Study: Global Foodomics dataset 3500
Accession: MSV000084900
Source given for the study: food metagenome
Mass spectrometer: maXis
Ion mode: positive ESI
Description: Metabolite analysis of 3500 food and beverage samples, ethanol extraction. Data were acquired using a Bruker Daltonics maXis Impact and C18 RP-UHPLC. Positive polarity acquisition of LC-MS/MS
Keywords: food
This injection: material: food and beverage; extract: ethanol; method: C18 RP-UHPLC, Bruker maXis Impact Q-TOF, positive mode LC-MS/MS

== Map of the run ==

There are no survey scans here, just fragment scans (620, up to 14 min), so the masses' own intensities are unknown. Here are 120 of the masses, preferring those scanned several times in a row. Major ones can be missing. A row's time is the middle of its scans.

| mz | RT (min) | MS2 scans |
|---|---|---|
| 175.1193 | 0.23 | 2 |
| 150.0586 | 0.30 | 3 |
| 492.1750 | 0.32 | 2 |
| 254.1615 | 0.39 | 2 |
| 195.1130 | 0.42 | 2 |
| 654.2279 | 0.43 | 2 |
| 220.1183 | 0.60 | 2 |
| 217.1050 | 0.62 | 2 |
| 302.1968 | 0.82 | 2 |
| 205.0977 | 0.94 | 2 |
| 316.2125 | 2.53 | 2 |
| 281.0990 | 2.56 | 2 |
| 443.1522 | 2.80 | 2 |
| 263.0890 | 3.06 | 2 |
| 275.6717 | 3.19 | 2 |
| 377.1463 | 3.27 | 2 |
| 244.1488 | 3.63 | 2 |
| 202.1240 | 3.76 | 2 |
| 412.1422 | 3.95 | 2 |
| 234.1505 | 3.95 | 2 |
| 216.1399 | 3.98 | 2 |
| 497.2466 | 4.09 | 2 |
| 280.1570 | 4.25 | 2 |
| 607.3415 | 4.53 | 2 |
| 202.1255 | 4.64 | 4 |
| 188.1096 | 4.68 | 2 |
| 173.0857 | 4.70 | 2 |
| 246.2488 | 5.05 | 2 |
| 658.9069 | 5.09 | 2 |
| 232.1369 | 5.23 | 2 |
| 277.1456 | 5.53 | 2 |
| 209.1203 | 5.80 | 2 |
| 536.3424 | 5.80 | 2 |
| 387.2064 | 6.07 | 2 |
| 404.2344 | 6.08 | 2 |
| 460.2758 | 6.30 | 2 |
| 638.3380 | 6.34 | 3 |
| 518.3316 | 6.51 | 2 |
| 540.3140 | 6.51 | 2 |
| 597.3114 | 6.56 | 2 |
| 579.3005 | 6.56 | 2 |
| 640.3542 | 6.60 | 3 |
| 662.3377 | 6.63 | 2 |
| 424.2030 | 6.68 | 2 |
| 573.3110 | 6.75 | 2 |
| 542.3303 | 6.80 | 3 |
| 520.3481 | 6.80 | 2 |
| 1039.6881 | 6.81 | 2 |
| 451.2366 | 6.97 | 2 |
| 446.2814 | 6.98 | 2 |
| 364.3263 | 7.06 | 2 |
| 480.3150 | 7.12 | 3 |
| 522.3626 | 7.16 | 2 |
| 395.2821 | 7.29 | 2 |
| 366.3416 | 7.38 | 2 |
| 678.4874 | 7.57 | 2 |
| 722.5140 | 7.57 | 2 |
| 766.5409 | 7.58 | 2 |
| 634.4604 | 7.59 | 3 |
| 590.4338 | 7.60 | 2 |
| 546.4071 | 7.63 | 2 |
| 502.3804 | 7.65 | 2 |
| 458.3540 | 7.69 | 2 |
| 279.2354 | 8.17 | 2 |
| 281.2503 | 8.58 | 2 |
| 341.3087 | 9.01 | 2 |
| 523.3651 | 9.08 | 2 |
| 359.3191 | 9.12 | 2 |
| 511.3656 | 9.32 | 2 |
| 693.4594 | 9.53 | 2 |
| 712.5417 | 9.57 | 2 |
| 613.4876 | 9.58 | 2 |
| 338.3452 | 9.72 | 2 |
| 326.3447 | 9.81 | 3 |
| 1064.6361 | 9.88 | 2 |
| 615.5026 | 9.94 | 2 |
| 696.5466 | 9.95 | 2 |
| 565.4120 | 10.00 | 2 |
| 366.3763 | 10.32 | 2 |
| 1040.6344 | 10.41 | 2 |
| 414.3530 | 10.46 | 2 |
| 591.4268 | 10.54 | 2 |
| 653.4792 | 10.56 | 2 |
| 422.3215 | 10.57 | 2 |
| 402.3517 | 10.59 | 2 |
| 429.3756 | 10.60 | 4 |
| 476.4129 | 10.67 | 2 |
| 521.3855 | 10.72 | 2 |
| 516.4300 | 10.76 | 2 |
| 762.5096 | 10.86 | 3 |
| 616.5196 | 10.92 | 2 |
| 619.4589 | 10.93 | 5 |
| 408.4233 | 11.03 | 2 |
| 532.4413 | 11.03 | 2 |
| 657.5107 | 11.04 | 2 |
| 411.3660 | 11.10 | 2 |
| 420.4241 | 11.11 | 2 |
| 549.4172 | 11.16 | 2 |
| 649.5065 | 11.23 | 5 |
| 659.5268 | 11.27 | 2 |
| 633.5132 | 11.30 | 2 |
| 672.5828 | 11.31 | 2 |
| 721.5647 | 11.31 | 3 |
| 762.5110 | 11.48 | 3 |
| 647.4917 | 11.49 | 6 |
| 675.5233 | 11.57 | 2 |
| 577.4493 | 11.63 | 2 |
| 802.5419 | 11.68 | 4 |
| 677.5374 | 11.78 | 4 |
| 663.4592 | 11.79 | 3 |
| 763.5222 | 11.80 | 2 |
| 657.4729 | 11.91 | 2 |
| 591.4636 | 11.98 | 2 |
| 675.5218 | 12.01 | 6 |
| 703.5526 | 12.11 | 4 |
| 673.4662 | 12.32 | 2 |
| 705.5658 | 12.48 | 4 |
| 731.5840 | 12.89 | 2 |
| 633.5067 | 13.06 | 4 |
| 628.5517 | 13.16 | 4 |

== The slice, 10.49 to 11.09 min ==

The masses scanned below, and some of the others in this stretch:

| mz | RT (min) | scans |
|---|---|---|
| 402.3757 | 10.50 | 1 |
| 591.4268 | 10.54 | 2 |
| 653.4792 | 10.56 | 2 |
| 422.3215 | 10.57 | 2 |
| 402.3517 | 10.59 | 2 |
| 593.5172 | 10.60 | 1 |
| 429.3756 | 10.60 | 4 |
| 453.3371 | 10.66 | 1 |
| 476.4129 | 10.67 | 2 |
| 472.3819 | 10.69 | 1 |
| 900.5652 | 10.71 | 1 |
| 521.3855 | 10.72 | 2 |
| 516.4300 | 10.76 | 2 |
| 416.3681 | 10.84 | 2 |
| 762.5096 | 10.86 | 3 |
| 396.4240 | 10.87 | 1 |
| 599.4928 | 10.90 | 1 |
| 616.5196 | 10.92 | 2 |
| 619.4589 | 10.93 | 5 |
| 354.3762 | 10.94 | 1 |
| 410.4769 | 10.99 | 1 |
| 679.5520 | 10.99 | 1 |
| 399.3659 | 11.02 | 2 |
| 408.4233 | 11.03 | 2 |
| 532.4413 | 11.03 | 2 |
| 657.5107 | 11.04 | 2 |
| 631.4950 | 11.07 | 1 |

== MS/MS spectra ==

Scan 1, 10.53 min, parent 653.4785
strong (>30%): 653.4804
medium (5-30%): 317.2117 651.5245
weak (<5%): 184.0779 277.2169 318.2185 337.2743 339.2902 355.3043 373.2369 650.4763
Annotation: Ion formula probably C39H66NaO6+. This scan alone may not settle the call. (p = 0.72).
Assigned peaks: 355.3043: C25H39O+; 653.4804: C39H66NaO6+ precursor

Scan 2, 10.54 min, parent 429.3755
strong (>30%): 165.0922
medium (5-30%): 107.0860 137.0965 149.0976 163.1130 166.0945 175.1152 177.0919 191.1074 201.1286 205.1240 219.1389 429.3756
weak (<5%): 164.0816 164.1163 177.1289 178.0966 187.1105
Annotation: C29H49O2+; most likely C29H48O2 as [M+H]+. No structure assigned. (p = 0.73). Class: Prenol lipids.
Assigned peaks: 107.0860: C8H11+; 137.0965: C9H13O+; 149.0976: C10H13O+; 163.1130: C11H15O+; 165.0922: C10H13O2+; 177.0919: C11H13O2+; 177.1289: C12H17O+; 187.1105: C13H15O+; 191.1074: C12H15O2+; 201.1286: C14H17O+; 205.1240: C13H17O2+; 219.1389: C14H19O2+; 429.3756: C29H49O2+ precursor

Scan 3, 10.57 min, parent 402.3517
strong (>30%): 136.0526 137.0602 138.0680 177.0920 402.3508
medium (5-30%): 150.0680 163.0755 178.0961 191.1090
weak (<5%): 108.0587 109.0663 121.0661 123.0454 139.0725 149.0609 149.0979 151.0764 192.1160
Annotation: Tentative formulas, best first: C23H49NO2P+, score 0.30.

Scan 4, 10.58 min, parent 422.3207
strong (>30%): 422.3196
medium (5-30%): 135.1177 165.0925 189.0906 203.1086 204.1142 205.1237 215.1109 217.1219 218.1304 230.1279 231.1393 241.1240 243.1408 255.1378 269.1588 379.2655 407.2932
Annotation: Unassigned.

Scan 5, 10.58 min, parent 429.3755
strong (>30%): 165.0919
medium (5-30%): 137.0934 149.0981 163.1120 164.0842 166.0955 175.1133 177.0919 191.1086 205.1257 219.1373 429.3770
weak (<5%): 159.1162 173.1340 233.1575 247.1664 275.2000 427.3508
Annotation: C29H49O2+; most likely C29H48O2 as [M+H]+. No structure assigned. (p = 0.74). Class: Prenol lipids.
Assigned peaks: 149.0981: C10H13O+; 159.1162: C12H15+; 163.1120: C11H15O+; 165.0919: C10H13O2+; 173.1340: C13H17+; 175.1133: C12H15O+; 177.0919: C11H13O2+; 191.1086: C12H15O2+; 219.1373: C14H19O2+; 429.3770: C29H49O2+ precursor

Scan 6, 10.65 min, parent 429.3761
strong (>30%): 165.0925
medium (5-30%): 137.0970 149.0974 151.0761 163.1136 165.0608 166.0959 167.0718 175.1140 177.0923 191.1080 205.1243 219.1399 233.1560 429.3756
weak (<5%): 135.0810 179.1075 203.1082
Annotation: C29H49O2+; most likely C29H48O2 as [M+H]+. No structure assigned. (p = 0.72). Class: Prenol lipids.
Assigned peaks: 135.0810: C9H11O+; 137.0970: C9H13O+; 149.0974: C10H13O+; 151.0761: C9H11O2+; 163.1136: C11H15O+; 165.0925: C10H13O2+; 175.1140: C12H15O+; 177.0923: C11H13O2+; 191.1080: C12H15O2+; 203.1082: C13H15O2+; 205.1243: C13H17O2+; 219.1399: C14H19O2+; 233.1560: C15H21O2+; 429.3756: C29H49O2+ precursor

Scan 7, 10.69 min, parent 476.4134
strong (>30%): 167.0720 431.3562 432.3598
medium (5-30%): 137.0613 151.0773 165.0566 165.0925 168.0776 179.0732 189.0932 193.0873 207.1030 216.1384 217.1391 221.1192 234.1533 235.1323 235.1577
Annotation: Losses from the precursor: C2H7N to 431.3562. Tentative formulas, best first: C30H54NO3+, score 0.53. Top candidate: [M+H]+ of C30H53NO3. If C30H54NO3+: peaks explained: 431.3562 C28H47O3+, 235.1323 C14H19O3+, 221.1192 C13H17O3+, 216.1384 C14H18NO+, 207.1030 C12H15O3+, 193.0873 C11H13O3+, 189.0932 C12H13O2+, 167.0720 C9H11O3+, 165.0925 C10H13O2+, 165.0566 C9H9O3+, 151.0773 C9H11O2+, 137.0613 C8H9O2+.

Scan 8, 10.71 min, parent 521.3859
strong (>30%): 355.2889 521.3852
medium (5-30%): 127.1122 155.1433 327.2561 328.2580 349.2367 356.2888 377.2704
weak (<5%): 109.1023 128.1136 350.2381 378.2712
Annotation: Ion formula probably C29H54NaO6+.
Assigned peaks: 109.1023: C8H13+; 127.1122: C8H15O+; 155.1433: C10H19O+; 327.2561: C19H35O4+; 349.2367: C19H34NaO4+; 355.2889: C21H39O4+; 377.2704: C21H38NaO4+; 521.3852: C29H54NaO6+ precursor

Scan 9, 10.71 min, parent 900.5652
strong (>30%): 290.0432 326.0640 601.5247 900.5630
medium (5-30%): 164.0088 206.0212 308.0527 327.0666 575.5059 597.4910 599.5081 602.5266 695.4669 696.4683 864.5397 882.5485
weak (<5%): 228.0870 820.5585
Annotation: [M+Na]+ of C45H84NO13P; a weak lead is CCCCCC=CCC=CCCCCCCCC(=O)OC(COC(=O)CCCCCCCCCCCCCCC)COP(=O)(O)OCCNCC1(O)OCC(O)C(O)C1O or something close to it. (p = 0.67). Class: Glycerophospholipids.
Assigned peaks: 164.0088: C2H8NNaO4P+; 882.5485: C45H82NNaO12P+; 900.5630: C45H84NNaO13P+ precursor

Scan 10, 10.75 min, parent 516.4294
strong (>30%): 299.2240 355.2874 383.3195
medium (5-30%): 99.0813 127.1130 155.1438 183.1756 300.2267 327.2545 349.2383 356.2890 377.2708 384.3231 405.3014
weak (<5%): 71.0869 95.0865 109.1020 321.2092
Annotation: C29H58NO6+; most likely C29H54O6 as [M+NH4]+. No structure assigned. (p = 1.00). Class: Glycerolipids.
Assigned peaks: 99.0813: C6H11O+; 109.1020: C8H13+; 127.1130: C8H15O+; 155.1438: C10H19O+; 183.1756: C12H23O+; 299.2240: C17H31O4+; 327.2545: C19H35O4+; 355.2874: C21H39O4+; 383.3195: C23H43O4+

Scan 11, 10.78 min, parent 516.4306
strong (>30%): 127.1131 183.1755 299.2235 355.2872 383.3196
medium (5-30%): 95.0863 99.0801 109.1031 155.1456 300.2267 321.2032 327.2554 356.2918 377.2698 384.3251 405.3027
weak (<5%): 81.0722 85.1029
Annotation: Ion formula probably C29H58NO6+.
Assigned peaks: 85.1029: C6H13+; 95.0863: C7H11+; 99.0801: C6H11O+; 109.1031: C8H13+; 127.1131: C8H15O+; 183.1755: C12H23O+; 299.2235: C17H31O4+; 327.2554: C19H35O4+; 355.2872: C21H39O4+; 383.3196: C23H43O4+

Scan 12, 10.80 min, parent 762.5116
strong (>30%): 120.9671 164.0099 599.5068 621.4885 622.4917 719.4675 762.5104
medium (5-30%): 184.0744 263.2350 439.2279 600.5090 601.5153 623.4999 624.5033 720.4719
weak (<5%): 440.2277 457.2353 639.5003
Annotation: Ion formula C41H74NNaO8P+; adduct and structure open. (p = 0.95). Class: Glycerophospholipids.
Assigned peaks: 263.2350: C16H32NaO+; 719.4675: C39H69NaO8P+; 762.5104: C41H74NNaO8P+ precursor

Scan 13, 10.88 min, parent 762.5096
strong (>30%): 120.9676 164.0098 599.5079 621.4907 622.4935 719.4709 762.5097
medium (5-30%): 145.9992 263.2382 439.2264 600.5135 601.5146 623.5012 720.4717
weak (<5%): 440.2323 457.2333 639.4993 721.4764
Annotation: C41H74NNaO8P+; most likely C41H74NO8P as [M+Na]+. No structure assigned. (p = 0.95). Class: Glycerophospholipids.
Assigned peaks: 120.9676: C2H2O4P+; 719.4709: C39H69NaO8P+; 762.5097: C41H74NNaO8P+ precursor

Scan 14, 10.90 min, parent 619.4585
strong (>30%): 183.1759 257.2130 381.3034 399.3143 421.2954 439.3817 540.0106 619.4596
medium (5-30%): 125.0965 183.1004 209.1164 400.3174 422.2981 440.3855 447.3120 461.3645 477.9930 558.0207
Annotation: Ion formula probably C35H64NaO7+.
Assigned peaks: 125.0965: C8H13O+; 183.1759: C12H23O+; 257.2130: C15H29O3+; 399.3143: C23H43O5+; 447.3120: C25H44NaO5+; 619.4596: C35H64NaO7+ precursor

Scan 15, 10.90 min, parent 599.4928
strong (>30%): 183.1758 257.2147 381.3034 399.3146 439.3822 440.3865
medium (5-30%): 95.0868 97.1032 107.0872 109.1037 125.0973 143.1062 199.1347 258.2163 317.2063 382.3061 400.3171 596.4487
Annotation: Ion formula probably C35H67O7+.
Assigned peaks: 95.0868: C7H11+; 97.1032: C7H13+; 107.0872: C8H11+; 125.0973: C8H13O+; 143.1062: C8H15O2+; 183.1758: C12H23O+; 199.1347: C11H19O3+; 257.2147: C15H29O3+; 381.3034: C23H41O4+; 399.3146: C23H43O5+; 439.3822: C27H51O4+

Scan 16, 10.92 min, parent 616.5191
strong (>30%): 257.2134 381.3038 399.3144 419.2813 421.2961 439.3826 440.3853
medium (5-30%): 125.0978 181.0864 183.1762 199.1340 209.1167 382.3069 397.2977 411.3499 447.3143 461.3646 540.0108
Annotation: Ion formula probably C35H70NO7+.
Assigned peaks: 125.0978: C8H13O+; 181.0864: C10H13O3+; 183.1762: C12H23O+; 199.1340: C11H19O3+; 209.1167: C12H17O3+; 257.2134: C15H29O3+; 399.3144: C23H43O5+; 411.3499: C25H47O4+; 439.3826: C27H51O4+

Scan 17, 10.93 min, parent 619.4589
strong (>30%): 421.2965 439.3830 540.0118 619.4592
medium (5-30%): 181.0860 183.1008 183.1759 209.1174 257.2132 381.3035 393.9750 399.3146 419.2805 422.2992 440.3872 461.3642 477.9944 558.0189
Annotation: Ion formula probably C35H64NaO7+.
Assigned peaks: 183.1759: C12H23O+; 257.2132: C15H29O3+; 381.3035: C23H41O4+; 399.3146: C23H43O5+; 419.2805: C23H40NaO5+; 439.3830: C27H51O4+; 619.4592: C35H64NaO7+ precursor

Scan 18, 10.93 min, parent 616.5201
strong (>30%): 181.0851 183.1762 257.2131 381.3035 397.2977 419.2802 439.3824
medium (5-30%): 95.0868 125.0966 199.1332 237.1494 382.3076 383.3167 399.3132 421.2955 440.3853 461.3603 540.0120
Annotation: Ion formula probably C35H70NO7+.
Assigned peaks: 95.0868: C7H11+; 125.0966: C8H13O+; 181.0851: C10H13O3+; 183.1762: C12H23O+; 199.1332: C11H19O3+; 237.1494: C14H21O3+; 257.2131: C15H29O3+; 383.3167: C23H43O4+; 399.3132: C23H43O5+; 439.3824: C27H51O4+

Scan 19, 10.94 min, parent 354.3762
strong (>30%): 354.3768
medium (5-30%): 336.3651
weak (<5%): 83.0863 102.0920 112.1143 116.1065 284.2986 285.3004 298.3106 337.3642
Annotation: C23H48NO+; most likely C23H47NO as [M+H]+. No structure assigned. (p = 0.96).
Assigned peaks: 83.0863: C6H11+; 102.0920: C5H12NO+; 112.1143: C7H14N+; 116.1065: C6H14NO+; 284.2986: C18H38NO+; 298.3106: C19H40NO+; 336.3651: C23H46N+; 354.3768: C23H48NO+ precursor

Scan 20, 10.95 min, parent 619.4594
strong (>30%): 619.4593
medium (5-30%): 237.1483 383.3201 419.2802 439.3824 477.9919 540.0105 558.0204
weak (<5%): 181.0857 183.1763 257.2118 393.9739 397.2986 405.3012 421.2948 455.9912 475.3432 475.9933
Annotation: Ion formula probably C35H64NaO7+. This scan alone may not settle the call. (p = 0.55).
Assigned peaks: 183.1763: C12H23O+; 257.2118: C15H29O3+; 383.3201: C23H43O4+; 419.2802: C23H40NaO5+; 475.3432: C27H48NaO5+; 619.4593: C35H64NaO7+ precursor

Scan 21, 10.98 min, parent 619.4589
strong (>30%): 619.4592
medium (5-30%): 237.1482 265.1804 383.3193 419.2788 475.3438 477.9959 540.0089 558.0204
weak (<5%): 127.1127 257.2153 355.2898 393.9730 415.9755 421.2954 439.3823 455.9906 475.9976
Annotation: Ion formula probably C35H64NaO7+. This scan alone may not settle the call. (p = 0.76).
Assigned peaks: 127.1127: C8H15O+; 355.2898: C21H39O4+; 383.3193: C23H43O4+; 419.2788: C23H40NaO5+; 475.3438: C27H48NaO5+; 619.4592: C35H64NaO7+ precursor

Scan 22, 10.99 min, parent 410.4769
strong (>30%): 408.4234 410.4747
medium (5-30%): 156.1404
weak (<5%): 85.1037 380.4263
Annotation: Ion formula probably C28H60N+. This scan alone may not settle the call.

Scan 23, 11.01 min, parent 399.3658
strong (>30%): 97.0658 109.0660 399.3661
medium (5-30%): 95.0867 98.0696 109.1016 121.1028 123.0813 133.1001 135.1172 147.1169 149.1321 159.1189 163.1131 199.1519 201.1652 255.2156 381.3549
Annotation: Tentatively campest-4-en-3-one, CC(C)C(C)CCC(C)C1CCC2C3CCC4=CC(=O)CCC4(C)C3CCC12C (C28H46O, [M+H]+). (p = 0.68). Class: Steroids and steroid derivatives.
Assigned peaks: 95.0867: C7H11+; 97.0658: C6H9O+; 109.0660: C7H9O+; 109.1016: C8H13+; 121.1028: C9H13+; 123.0813: C8H11O+; 133.1001: C10H13+; 135.1172: C10H15+; 147.1169: C11H15+; 149.1321: C11H17+; 159.1189: C12H15+; 163.1131: C11H15O+; 201.1652: C15H21+; 381.3549: C28H45+; 399.3661: C28H47O+ precursor
Possible structures for C28H46O [M+H]+ (probability): campest-4-en-3-one, CC(C)C(C)CCC(C)C1CCC2C3CCC4=CC(=O)CCC4(C)C3CCC12C (0.68); CCC(C)CCCC(C)C1CCC2C3CCC4=CC(=O)CCC4(C)C3CCC12C (0.03); other (0.29)

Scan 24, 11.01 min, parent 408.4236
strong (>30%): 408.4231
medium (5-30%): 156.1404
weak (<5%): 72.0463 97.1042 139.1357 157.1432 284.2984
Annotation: Ion formula probably C27H54NO+. This scan alone may not settle the call. (p = 0.70).
Assigned peaks: 72.0463: C3H6NO+; 156.1404: C9H18NO+; 284.2984: C18H38NO+; 408.4231: C27H54NO+ precursor

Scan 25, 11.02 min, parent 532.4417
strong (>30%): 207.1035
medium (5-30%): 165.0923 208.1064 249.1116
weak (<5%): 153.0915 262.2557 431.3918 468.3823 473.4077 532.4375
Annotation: C33H58NO4+; most likely C33H54O4 as [M+NH4]+. No structure assigned. This scan alone may not settle the call. (p = 0.91).
Assigned peaks: 165.0923: C10H13O2+; 207.1035: C12H15O3+; 249.1116: C14H17O4+; 262.2557: C18H32N+; 532.4375: C33H58NO4+ precursor
Possible structures for C33H54O4 [M+NH4]+ (probability): C=C(CCCC(C)CCCC(C)CCCC(C)C)CCc1c(C)c(OC(C)=O)c(C)c(C)c1OC(C)=O (in silico) (0.10); CCCCCCCCCCCCCCCCC(C)=CCc1c(C)c(OC(C)=O)c(C)c(C)c1OC(C)=O (0.05); other (0.85)

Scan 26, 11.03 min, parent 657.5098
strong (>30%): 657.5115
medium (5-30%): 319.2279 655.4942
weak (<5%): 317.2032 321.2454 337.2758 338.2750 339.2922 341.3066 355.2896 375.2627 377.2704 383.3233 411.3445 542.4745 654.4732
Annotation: Ion formula probably C39H70NaO6+. This scan alone may not settle the call. (p = 0.89).
Assigned peaks: 321.2454: C20H33O3+; 339.2922: C21H39O3+; 341.3066: C21H41O3+; 355.2896: C21H39O4+; 657.5115: C39H70NaO6+ precursor

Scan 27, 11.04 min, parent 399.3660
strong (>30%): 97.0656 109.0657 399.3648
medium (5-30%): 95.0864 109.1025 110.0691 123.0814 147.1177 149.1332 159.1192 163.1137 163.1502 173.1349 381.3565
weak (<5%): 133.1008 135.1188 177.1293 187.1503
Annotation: Tentatively campest-4-en-3-one, CC(C)C(C)CCC(C)C1CCC2C3CCC4=CC(=O)CCC4(C)C3CCC12C (C28H46O, [M+H]+). (p = 0.69). Class: Steroids and steroid derivatives.
Assigned peaks: 95.0864: C7H11+; 97.0656: C6H9O+; 109.0657: C7H9O+; 109.1025: C8H13+; 123.0814: C8H11O+; 133.1008: C10H13+; 135.1188: C10H15+; 147.1177: C11H15+; 149.1332: C11H17+; 159.1192: C12H15+; 163.1137: C11H15O+; 163.1502: C12H19+; 173.1349: C13H17+; 177.1293: C12H17O+; 187.1503: C14H19+; 381.3565: C28H45+; 399.3648: C28H47O+ precursor
Possible structures for C28H46O [M+H]+ (probability): campest-4-en-3-one, CC(C)C(C)CCC(C)C1CCC2C3CCC4=CC(=O)CCC4(C)C3CCC12C (0.69); CCC(C)CCCC(C)C1CCC2C3CCC4=CC(=O)CCC4(C)C3CCC12C (0.03); other (0.28)

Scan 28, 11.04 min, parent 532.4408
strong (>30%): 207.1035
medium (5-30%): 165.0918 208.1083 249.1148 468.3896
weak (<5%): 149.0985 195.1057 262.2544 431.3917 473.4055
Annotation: C33H58NO4+; most likely C33H54O4 as [M+NH4]+. No structure assigned. (p = 0.97).
Assigned peaks: 165.0918: C10H13O2+; 207.1035: C12H15O3+; 249.1148: C14H17O4+; 468.3896: C31H50NO2+
Possible structures for C33H54O4 [M+NH4]+ (probability): C=C(CCCC(C)CCCC(C)CCCC(C)C)CCc1c(C)c(OC(C)=O)c(C)c(C)c1OC(C)=O (in silico) (0.11); CCCCCCCCCCCCCCCCC(C)=CCc1c(C)c(OC(C)=O)c(C)c(C)c1OC(C)=O (0.06); other (0.83)

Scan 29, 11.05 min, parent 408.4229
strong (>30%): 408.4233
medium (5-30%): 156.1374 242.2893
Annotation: C27H54NO+; most likely C27H53NO as [M+H]+. No structure assigned. This scan alone may not settle the call. (p = 0.76).
Assigned peaks: 156.1374: C9H18NO+; 408.4233: C27H54NO+ precursor

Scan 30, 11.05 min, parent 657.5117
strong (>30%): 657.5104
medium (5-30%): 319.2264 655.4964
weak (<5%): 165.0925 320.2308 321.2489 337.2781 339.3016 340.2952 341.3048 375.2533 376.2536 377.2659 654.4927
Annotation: Ion formula C39H70NaO6+; adduct and structure open. (p = 0.98).
Assigned peaks: 165.0925: C10H13O2+; 337.2781: C21H37O3+; 341.3048: C21H41O3+; 377.2659: C21H38NaO4+; 657.5104: C39H70NaO6+ precursor

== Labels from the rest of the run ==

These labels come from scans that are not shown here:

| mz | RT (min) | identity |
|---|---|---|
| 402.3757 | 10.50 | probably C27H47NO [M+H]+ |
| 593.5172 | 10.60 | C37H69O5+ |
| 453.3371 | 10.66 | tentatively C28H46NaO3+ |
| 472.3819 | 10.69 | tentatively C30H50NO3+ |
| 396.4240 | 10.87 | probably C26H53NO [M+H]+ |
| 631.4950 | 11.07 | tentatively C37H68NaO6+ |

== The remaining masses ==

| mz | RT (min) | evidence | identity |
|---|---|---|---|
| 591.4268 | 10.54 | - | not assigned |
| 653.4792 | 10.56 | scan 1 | tentatively C39H66NaO6+ |
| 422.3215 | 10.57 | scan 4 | not assigned |
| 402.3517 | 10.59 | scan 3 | not assigned |
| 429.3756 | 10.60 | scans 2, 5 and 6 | probably C29H48O2 [M+H]+ |
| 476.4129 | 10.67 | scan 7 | not assigned |
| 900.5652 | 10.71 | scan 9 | tentatively CCCCCC=CCC=CCCCCCCCC(=O)OC(COC(=O)CCCCCCCCCCCCCCC)COP(=O)(O)OCCNCC1(O)OCC(O)C(O)C1O or an isomer, C45H84NO13P [M+Na]+ |
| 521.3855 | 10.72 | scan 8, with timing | probably [M+Na]+ of the molecule that gives 516.4300 (C29H54O6) |
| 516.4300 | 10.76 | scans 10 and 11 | probably C29H54O6 [M+NH4]+ |
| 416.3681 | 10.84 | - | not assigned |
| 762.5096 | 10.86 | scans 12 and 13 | probably C41H74NO8P [M+Na]+ |
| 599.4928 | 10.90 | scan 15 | tentatively C35H67O7+ |
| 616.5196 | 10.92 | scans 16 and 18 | tentatively C35H70NO7+ |
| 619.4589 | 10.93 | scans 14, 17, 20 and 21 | tentatively C35H64NaO7+ |
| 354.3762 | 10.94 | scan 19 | probably C23H47NO [M+H]+ |
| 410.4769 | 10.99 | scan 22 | tentatively C28H60N+ |
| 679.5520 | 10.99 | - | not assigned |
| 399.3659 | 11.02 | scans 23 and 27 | tentatively campest-4-en-3-one, C28H46O [M+H]+ |
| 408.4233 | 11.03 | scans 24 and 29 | probably C27H53NO [M+H]+ |
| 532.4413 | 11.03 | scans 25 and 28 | probably C33H54O4 [M+NH4]+ |
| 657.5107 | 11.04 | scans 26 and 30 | tentatively C39H70NaO6+ |

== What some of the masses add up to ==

- At 10.76 min, 2 masses probably come from one molecule, C29H54O6: 516.4300 [M+NH4]+ and 521.3855 [M+Na]+.